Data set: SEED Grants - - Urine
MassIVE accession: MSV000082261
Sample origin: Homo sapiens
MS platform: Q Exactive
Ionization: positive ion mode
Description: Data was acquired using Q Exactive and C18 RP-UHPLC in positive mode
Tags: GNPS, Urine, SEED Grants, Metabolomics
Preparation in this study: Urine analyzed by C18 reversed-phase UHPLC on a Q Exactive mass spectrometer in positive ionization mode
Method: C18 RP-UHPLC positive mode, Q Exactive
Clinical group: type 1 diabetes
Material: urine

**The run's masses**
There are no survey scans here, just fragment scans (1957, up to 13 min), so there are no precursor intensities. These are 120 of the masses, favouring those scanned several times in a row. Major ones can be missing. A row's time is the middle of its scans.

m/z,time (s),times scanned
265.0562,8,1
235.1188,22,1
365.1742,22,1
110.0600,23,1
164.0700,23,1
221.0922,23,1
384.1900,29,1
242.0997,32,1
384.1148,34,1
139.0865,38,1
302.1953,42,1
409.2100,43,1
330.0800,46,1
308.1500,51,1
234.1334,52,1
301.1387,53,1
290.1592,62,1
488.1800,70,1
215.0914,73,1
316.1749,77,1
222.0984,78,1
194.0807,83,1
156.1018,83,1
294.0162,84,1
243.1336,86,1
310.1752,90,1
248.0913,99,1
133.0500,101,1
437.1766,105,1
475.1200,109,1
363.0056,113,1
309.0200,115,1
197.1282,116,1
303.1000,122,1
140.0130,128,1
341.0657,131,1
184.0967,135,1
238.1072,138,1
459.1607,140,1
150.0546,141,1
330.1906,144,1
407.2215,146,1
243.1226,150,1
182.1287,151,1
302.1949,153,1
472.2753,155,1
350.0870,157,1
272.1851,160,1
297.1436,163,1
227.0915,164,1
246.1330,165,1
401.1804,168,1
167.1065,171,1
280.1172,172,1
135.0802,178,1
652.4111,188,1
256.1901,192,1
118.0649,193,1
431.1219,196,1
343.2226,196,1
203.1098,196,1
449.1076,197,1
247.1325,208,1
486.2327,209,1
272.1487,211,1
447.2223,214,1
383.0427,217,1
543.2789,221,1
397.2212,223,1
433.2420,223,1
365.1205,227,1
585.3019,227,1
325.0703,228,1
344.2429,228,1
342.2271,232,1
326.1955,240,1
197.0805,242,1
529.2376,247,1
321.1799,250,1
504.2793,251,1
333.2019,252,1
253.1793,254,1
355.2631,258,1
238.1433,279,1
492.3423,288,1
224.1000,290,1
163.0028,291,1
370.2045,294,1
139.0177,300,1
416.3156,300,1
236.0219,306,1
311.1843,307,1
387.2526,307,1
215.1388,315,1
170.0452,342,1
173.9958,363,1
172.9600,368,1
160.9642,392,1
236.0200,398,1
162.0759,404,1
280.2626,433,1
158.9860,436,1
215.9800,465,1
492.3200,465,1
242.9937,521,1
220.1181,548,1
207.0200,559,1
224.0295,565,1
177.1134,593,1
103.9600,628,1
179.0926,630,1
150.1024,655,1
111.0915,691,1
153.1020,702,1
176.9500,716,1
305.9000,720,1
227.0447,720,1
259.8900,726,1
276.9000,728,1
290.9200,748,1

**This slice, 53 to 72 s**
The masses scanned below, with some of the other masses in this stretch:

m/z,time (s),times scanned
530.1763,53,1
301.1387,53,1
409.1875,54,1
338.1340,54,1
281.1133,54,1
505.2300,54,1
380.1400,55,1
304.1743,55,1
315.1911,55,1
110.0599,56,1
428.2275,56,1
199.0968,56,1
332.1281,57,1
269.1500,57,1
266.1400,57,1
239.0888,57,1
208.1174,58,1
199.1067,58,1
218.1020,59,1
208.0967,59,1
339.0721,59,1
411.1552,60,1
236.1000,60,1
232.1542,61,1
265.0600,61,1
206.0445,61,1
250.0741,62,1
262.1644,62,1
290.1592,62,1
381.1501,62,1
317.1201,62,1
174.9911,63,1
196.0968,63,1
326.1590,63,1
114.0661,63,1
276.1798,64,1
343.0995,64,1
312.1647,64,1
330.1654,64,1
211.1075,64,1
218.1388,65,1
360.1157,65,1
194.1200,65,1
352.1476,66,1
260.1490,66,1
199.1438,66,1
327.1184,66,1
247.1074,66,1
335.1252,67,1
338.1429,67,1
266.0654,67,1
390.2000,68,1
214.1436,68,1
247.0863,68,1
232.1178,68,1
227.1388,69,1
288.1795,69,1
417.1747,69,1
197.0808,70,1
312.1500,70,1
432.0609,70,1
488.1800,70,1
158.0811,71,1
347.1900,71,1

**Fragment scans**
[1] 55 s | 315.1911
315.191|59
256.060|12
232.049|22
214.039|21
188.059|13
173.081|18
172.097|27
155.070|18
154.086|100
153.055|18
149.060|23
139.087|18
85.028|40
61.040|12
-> Ion formula C15H27N2O5+; adduct and structure open. A better scan would help confirm this. Confidence 0.97.
Peak assignments: 315.191 = C15H27N2O5+ (precursor); 173.081 = C8H13O4+; 172.097 = C8H14NO3+; 155.070 = C8H11O3+; 154.086 = C8H12NO2+; 153.055 = C8H9O3+; 149.060 = C9H9O2+; 139.087 = C7H11N2O+; 85.028 = C4H5O2+

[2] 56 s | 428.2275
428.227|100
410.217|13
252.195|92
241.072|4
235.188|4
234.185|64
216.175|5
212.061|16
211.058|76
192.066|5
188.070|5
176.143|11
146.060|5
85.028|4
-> Tentative composition C21H34NO8+. Confidence 0.51.
Peak assignments: 428.227 = C21H34NO8+ (precursor); 410.217 = C21H32NO7+ (H2O lost); 252.195 = C15H26NO2+; 234.185 = C15H24NO+; 216.175 = C15H22N+; 192.066 = C10H10NO3+; 188.070 = C11H10NO2+; 176.143 = C12H18N+; 146.060 = C9H8NO+; 85.028 = C4H5O2+

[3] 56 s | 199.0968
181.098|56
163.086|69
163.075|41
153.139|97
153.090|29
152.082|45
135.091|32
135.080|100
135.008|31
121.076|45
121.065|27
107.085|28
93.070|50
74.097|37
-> Mass differences fit 2 H2O to 163.075, CH2O2 + H2O to 135.080. Low-mass fragments fit 152.082 C7H10N3O+, 135.091 C8H11N2+, 121.076 C7H9N2+, 121.065 C8H9O+, 107.085 C8H11+, 93.070 C7H9+. Formula: undetermined. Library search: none.

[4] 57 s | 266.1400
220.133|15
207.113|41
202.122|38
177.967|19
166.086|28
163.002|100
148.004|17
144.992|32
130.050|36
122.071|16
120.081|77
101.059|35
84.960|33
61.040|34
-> Ion formula C14H20NO4+; adduct and structure open.

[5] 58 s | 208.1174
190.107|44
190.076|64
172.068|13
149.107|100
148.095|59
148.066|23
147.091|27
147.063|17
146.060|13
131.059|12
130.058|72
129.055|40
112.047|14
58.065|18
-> Mass differences fit H2O to 190.107. Low-mass fragments fit 58.065 C3H8N+. Formula: undetermined. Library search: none.

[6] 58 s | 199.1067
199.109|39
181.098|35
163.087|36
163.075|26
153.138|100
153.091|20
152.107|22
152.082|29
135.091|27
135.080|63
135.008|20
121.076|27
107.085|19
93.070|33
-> Tentative composition C9H15N2O3+. A better scan would help confirm this.

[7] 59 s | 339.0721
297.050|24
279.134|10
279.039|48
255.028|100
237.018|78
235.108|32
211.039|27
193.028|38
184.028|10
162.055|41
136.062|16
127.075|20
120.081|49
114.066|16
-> Low-mass fragments fit 136.062 C5H6N5+, 120.081 C8H10N+, 114.066 C4H8N3O+. Possible markers: 136.062 (protonated adenine), 120.081 (phenylalanine immonium). Ranked ion formulas (unconfirmed): C16H11N4O5+ 0.27. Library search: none.

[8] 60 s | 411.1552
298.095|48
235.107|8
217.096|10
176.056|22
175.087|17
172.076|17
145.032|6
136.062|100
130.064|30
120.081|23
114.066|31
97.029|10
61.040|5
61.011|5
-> Low-mass fragments fit 136.062 C5H6N5+, 130.064 C9H8N+, 120.081 C8H10N+, 97.029 C5H5O2+. Possible markers: 136.062 (protonated adenine), 130.064 (indole methylene), 120.081 (phenylalanine immonium). Formula: undetermined. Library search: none.

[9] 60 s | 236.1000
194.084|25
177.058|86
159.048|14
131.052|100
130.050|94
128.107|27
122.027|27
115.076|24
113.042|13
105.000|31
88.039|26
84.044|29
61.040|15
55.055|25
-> Low-mass fragments fit 130.050 C5H8NO3+, 128.107 C7H14NO+, 115.076 C6H11O2+, 88.039 C3H6NO2+, 84.044 C4H6NO+, 55.055 C4H7+. Possible markers: 84.044 (glutamate or glutamine fragment). Formula: undetermined. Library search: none.

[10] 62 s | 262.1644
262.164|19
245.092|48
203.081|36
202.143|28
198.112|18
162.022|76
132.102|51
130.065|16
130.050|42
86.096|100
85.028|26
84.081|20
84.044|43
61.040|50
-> Tentative composition C12H24NO5+. Another ion of the same compound would help confirm this. Confidence 0.79.
Peak assignments: 262.164 = C12H24NO5+ (precursor); 202.143 = C10H20NO3+ (C2H4O2 lost); 198.112 = C10H16NO3+; 132.102 = C6H14NO2+; 130.065 = C9H8N+; 130.050 = C5H8NO3+; 86.096 = C5H12N+; 85.028 = C4H5O2+; 84.081 = C5H10N+; 84.044 = C4H6NO+

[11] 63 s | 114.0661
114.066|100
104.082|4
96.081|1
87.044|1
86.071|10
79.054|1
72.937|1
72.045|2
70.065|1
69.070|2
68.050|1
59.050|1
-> [M+H]+ of C4H7N3O; best candidate, uncertain: Creatinine, CN1CC(=O)NC1=N. Confidence 0.52.
Candidates, with the chance of each: Creatinine, CN1CC(=O)NC1=N as [M+H]+: 52%; Creatine, CN(CC(=O)O)C(=N)N as [M+H-H2O]+: 7%; not listed: 41%
Peak assignments: 114.066 = C4H8N3O+ (precursor); 86.071 = C3H8N3+ (CO lost); 72.045 = C3H6NO+ (CH2N2 lost); 59.050 = C3H7O+ (CHN3 lost)

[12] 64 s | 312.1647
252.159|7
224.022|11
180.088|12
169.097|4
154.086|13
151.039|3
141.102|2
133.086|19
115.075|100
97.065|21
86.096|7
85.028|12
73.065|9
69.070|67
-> Likely formula C12H22O8 ([M+NH4]+, ion C12H26NO8+). Confidence 0.95.
Peak assignments: 154.086 = C8H12NO2+; 133.086 = C6H13O3+; 115.075 = C6H11O2+; 97.065 = C6H9O+; 85.028 = C4H5O2+; 73.065 = C4H9O+; 69.070 = C5H9+

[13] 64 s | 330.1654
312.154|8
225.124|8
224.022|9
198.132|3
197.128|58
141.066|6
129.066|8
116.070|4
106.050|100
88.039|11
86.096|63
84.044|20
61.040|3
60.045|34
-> Ion formula C14H24N3O6+; adduct and structure open. Confidence 0.97.
Peak assignments: 312.154 = C14H22N3O5+ (H2O lost); 225.124 = C11H17N2O3+; 197.128 = C10H17N2O2+; 141.066 = C6H9N2O2+; 129.066 = C5H9N2O2+; 116.070 = C5H10NO2+; 106.050 = C3H8NO3+; 88.039 = C3H6NO2+; 86.096 = C5H12N+; 84.044 = C4H6NO+; 60.045 = C2H6NO+

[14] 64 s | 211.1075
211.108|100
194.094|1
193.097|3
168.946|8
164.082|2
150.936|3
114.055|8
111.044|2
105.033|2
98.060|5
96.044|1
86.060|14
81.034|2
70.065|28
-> Ion formula C10H15N2O3+; adduct and structure open. Confidence 1.00. Likely class: Carboxylic acids and derivatives.
Peak assignments: 211.108 = C10H15N2O3+ (precursor); 193.097 = C10H13N2O2+ (H2O lost); 114.055 = C5H8NO2+ (C5H7NO lost); 111.044 = C6H7O2+; 105.033 = C7H5O+; 98.060 = C5H8NO+; 96.044 = C5H6NO+; 86.060 = C4H8NO+; 81.034 = C5H5O+; 70.065 = C4H8N+

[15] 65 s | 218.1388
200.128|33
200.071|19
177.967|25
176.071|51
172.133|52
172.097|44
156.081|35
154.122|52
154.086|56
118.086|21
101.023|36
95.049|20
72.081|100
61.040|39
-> Ion formula C10H20NO4+; adduct and structure open. Confidence 1.00.
Peak assignments: 200.128 = C10H18NO3+ (H2O lost); 172.133 = C9H18NO2+ (CH2O2 lost); 172.097 = C8H14NO3+ (C2H6O lost); 154.122 = C9H16NO+ (CH2O2 + H2O lost); 154.086 = C8H12NO2+; 118.086 = C5H12NO2+; 101.023 = C4H5O3+; 95.049 = C6H7O+; 72.081 = C4H10N+

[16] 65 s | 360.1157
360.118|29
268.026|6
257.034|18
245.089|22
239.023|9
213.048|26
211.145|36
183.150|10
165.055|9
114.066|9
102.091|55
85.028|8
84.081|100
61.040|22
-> Likely formula C15H19N3O6 ([M+Na]+, ion C15H19N3NaO6+). Another ion of the same compound would help confirm this. Confidence 0.75.
Peak assignments: 360.118 = C15H19N3NaO6+ (precursor); 245.089 = C11H14N2NaO3+; 213.048 = C6H10N2NaO5+; 165.055 = C9H9O3+; 114.066 = C4H8N3O+; 102.091 = C5H12NO+; 85.028 = C4H5O2+; 84.081 = C5H10N+

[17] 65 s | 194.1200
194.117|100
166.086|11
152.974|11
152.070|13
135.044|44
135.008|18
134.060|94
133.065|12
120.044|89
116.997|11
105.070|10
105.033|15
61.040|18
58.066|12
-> Likely formula C11H15NO2 ([M+H]+, ion C11H16NO2+). Confidence 0.84.
Peak assignments: 194.117 = C11H16NO2+ (precursor); 166.086 = C9H12NO2+ (C2H4 lost); 152.070 = C8H10NO2+ (C3H6 lost); 135.044 = C8H7O2+ (C3H9N lost); 134.060 = C8H8NO+ (C3H8O lost); 133.065 = C9H9O+ (C2H7NO lost); 120.044 = C7H6NO+ (C4H10O lost); 105.070 = C8H9+ (C3H7NO2 lost); 105.033 = C7H5O+ (C4H11NO lost); 58.066 = C3H8N+

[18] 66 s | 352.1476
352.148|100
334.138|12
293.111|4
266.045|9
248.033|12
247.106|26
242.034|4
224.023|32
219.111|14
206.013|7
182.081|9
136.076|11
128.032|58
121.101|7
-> Likely formula C14H23N3O6 ([M+Na]+, ion C14H23N3NaO6+). Confidence 0.92.
Peak assignments: 352.148 = C14H23N3NaO6+ (precursor); 334.138 = C14H21N3NaO5+ (H2O lost); 293.111 = C12H18N2NaO5+ (C2H5NO lost); 247.106 = C11H16N2NaO3+; 219.111 = C10H16N2NaO2+; 182.081 = C9H12NO3+; 136.076 = C8H10NO+; 128.032 = C3H7NNaO3+; 121.101 = C9H13+

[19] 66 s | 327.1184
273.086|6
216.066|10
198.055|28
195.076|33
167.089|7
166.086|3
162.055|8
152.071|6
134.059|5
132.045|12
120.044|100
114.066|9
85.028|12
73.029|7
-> Likely formula C14H18N2O7 ([M+H]+, ion C14H19N2O7+). Confidence 0.92.
Peak assignments: 273.086 = C14H13N2O4+ (3 H2O lost); 216.066 = C12H10NO3+; 198.055 = C12H8NO2+; 195.076 = C9H11N2O3+; 162.055 = C9H8NO2+; 152.071 = C8H10NO2+; 134.059 = C8H8NO+; 132.045 = C8H6NO+; 120.044 = C7H6NO+; 85.028 = C4H5O2+; 73.029 = C3H5O2+

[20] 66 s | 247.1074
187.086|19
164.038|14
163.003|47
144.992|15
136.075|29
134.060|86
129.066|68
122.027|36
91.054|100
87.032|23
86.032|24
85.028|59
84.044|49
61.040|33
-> [M+H]+ of C13H14N2O3; best candidate, uncertain: Antineoplaston A10, O=C1CCC(NC(=O)Cc2ccccc2)C(=O)N1. A better scan would help confirm this. Confidence 0.52.
Candidates for C13H14N2O3 [M+H]+, with the chance of each: Antineoplaston A10, O=C1CCC(NC(=O)Cc2ccccc2)C(=O)N1: 52%; O=C1CCC(NC(=O)C2=CC=CCC=C2)C(=O)N1: 3%; not listed: 45%
Peak assignments: 187.086 = C11H11N2O+ (C2H4O2 lost); 136.075 = C8H10NO+; 134.060 = C8H8NO+; 129.066 = C5H9N2O2+; 91.054 = C7H7+; 85.028 = C4H5O2+; 84.044 = C4H6NO+

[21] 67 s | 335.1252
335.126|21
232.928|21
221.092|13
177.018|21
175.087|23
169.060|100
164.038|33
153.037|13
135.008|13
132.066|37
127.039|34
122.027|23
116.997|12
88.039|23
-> Probably not a sample metabolite as such: calcium adduct ion, CaC13H24N2O4Na+. Confidence 0.52.

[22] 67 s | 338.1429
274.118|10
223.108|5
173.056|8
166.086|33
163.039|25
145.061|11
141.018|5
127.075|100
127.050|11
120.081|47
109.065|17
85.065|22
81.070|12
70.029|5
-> Ion formula C13H24NO9+; adduct and structure open. Confidence 0.95.
Peak assignments: 166.086 = C9H12NO2+; 163.039 = C9H7O3+; 141.018 = C6H5O4+; 127.075 = C7H11O2+; 109.065 = C7H9O+; 85.065 = C5H9O+; 81.070 = C6H9+

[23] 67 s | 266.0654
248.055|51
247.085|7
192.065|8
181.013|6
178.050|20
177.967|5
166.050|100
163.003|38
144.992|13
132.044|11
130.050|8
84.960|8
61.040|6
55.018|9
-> Likely formula C12H11NO6 ([M+H]+, ion C12H12NO6+). Confidence 0.84.
Peak assignments: 248.055 = C12H10NO5+ (H2O lost); 192.065 = C10H10NO3+ (C2H2O3 lost); 181.013 = C8H5O5+ (C4H7NO lost); 178.050 = C9H8NO3+ (C3H4O3 lost); 166.050 = C8H8NO3+; 132.044 = C8H6NO+; 130.050 = C5H8NO3+; 55.018 = C3H3O+

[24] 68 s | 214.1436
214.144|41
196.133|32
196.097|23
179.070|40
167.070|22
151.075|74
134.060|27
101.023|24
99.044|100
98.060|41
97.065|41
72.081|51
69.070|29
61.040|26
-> Ion formula C11H20NO3+; adduct and structure open. Confidence 0.99.
Peak assignments: 214.144 = C11H20NO3+ (precursor); 196.133 = C11H18NO2+ (H2O lost); 151.075 = C9H11O2+; 134.060 = C8H8NO+; 101.023 = C4H5O3+; 99.044 = C5H7O2+; 98.060 = C5H8NO+; 97.065 = C6H9O+; 72.081 = C4H10N+; 69.070 = C5H9+

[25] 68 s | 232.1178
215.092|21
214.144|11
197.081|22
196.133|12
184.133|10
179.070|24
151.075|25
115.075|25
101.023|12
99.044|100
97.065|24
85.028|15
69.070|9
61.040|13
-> Ion formula C10H18NO5+; adduct and structure open. Confidence 1.00.
Peak assignments: 215.092 = C10H15O5+ (NH3 lost); 197.081 = C10H13O4+ (H2O + NH3 lost); 179.070 = C10H11O3+ (2 H2O + NH3 lost); 151.075 = C9H11O2+; 115.075 = C6H11O2+; 101.023 = C4H5O3+; 99.044 = C5H7O2+; 97.065 = C6H9O+; 85.028 = C4H5O2+; 69.070 = C5H9+

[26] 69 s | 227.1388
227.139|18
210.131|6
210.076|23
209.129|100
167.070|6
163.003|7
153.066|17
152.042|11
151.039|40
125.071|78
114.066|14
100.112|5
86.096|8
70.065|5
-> Likely formula C11H18N2O3 ([M+H]+, ion C11H19N2O3+). Confidence 0.93.
Candidates for C11H18N2O3 [M+H]+, with the chance of each: cyclo(2-Hydroxy-Pro-Leu), CC(C)CC1NC(=O)C2(O)CCCN2C1=O: 8%; Cyclo-(L-Pro-4-OH-Leu), CC(C)(O)CC1NC(=O)C2CCCN2C1=O: 6%; not listed: 86%
Peak assignments: 227.139 = C11H19N2O3+ (precursor); 209.129 = C11H17N2O2+ (H2O lost); 167.070 = C9H11O3+ (C2H8N2 lost); 153.066 = C7H9N2O2+ (C4H10O lost); 125.071 = C6H9N2O+; 100.112 = C6H14N+; 86.096 = C5H12N+; 70.065 = C4H8N+

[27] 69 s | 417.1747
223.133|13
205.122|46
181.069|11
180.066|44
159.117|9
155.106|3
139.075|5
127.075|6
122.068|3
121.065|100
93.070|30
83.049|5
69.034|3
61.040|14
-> Tentative composition C19H29O10+. Confidence 0.81.
Peak assignments: 223.133 = C13H19O3+; 205.122 = C13H17O2+; 159.117 = C12H15+; 139.075 = C8H11O2+; 127.075 = C7H11O2+; 121.065 = C8H9O+; 93.070 = C7H9+; 83.049 = C5H7O+

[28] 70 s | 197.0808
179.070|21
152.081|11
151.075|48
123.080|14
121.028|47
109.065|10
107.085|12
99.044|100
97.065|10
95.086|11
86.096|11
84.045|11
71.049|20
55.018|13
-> Precursor ion composition C10H13O4+; no structure assigned.
Peak assignments: 179.070 = C10H11O3+ (H2O lost); 151.075 = C9H11O2+ (CH2O2 lost); 123.080 = C8H11O+ (C2H2O3 lost); 121.028 = C7H5O2+ (C3H8O2 lost); 109.065 = C7H9O+ (C3H4O3 lost); 107.085 = C8H11+ (C2H2O4 lost); 99.044 = C5H7O2+ (C5H6O2 lost); 97.065 = C6H9O+; 95.086 = C7H11+; 71.049 = C4H7O+; 55.018 = C3H3O+

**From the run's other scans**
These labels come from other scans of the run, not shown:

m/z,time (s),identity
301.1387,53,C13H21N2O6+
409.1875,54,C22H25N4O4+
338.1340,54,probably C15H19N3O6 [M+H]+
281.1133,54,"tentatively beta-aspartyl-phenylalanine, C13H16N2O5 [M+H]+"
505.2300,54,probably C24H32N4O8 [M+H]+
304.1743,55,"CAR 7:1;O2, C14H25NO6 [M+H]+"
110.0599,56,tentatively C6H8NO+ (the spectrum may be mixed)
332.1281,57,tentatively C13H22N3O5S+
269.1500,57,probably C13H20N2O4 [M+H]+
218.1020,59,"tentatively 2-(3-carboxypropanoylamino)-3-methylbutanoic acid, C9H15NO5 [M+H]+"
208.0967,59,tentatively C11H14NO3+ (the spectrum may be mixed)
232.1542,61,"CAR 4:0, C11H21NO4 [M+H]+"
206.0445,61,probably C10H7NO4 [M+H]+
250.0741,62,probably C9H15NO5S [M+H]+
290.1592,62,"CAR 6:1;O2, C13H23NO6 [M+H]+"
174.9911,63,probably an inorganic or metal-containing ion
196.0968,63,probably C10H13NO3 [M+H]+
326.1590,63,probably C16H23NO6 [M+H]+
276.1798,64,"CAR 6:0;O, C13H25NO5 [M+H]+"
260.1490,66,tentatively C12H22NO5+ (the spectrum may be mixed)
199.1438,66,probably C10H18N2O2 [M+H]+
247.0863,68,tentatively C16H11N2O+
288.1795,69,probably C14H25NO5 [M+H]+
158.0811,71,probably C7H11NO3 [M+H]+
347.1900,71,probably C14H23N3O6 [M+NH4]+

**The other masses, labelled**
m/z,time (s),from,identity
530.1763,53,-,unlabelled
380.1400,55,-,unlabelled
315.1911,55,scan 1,probably C15H27N2O5+
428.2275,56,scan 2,tentatively C21H34NO8+
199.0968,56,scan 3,unlabelled
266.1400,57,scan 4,probably C14H20NO4+
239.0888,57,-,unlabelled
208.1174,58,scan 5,unlabelled
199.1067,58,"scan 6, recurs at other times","tentatively C9H15N2O3+ (perhaps background, or a peak's tail)"
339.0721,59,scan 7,unlabelled
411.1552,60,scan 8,unlabelled
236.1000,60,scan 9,unlabelled
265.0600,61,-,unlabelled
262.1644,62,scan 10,tentatively C12H24NO5+
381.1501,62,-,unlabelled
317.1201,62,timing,probably [M+Na]+ of the molecule that gives 312.1647 (C12H22O8)
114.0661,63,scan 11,"tentatively Creatinine, C4H7N3O [M+H]+"
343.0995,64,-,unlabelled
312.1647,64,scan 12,probably C12H22O8 [M+NH4]+
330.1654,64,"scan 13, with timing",probably [M+H]+ of the molecule that gives 352.1476 (C14H23N3O6)
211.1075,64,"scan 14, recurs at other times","C10H15N2O3+ (perhaps background, or a peak's tail)"
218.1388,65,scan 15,C10H20NO4+
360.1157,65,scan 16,probably C15H19N3O6 [M+Na]+
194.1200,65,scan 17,probably C11H15NO2 [M+H]+
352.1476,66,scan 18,probably C14H23N3O6 [M+Na]+
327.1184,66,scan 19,probably C14H18N2O7 [M+H]+
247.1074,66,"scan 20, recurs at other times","tentatively Antineoplaston A10, C13H14N2O3 [M+H]+ (perhaps background, or a peak's tail)"
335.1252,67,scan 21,probably a calcium adduct ion
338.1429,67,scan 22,C13H24NO9+
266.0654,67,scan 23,probably C12H11NO6 [M+H]+
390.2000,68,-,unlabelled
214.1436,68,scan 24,C11H20NO3+
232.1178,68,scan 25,C10H18NO5+
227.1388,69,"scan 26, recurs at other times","probably C11H18N2O3 [M+H]+ (perhaps background, or a peak's tail)"
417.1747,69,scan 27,tentatively C19H29O10+
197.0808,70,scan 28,C10H13O4+
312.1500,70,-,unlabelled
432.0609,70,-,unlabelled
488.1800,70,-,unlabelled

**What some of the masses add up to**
- At 64 s, 2 masses probably come from one molecule, C12H22O8: 312.1647 [M+NH4]+ and 317.1201 [M+Na]+.
- At 66 s, 2 masses probably come from one molecule, C14H23N3O6: 352.1476 [M+Na]+ and 330.1654 [M+H]+.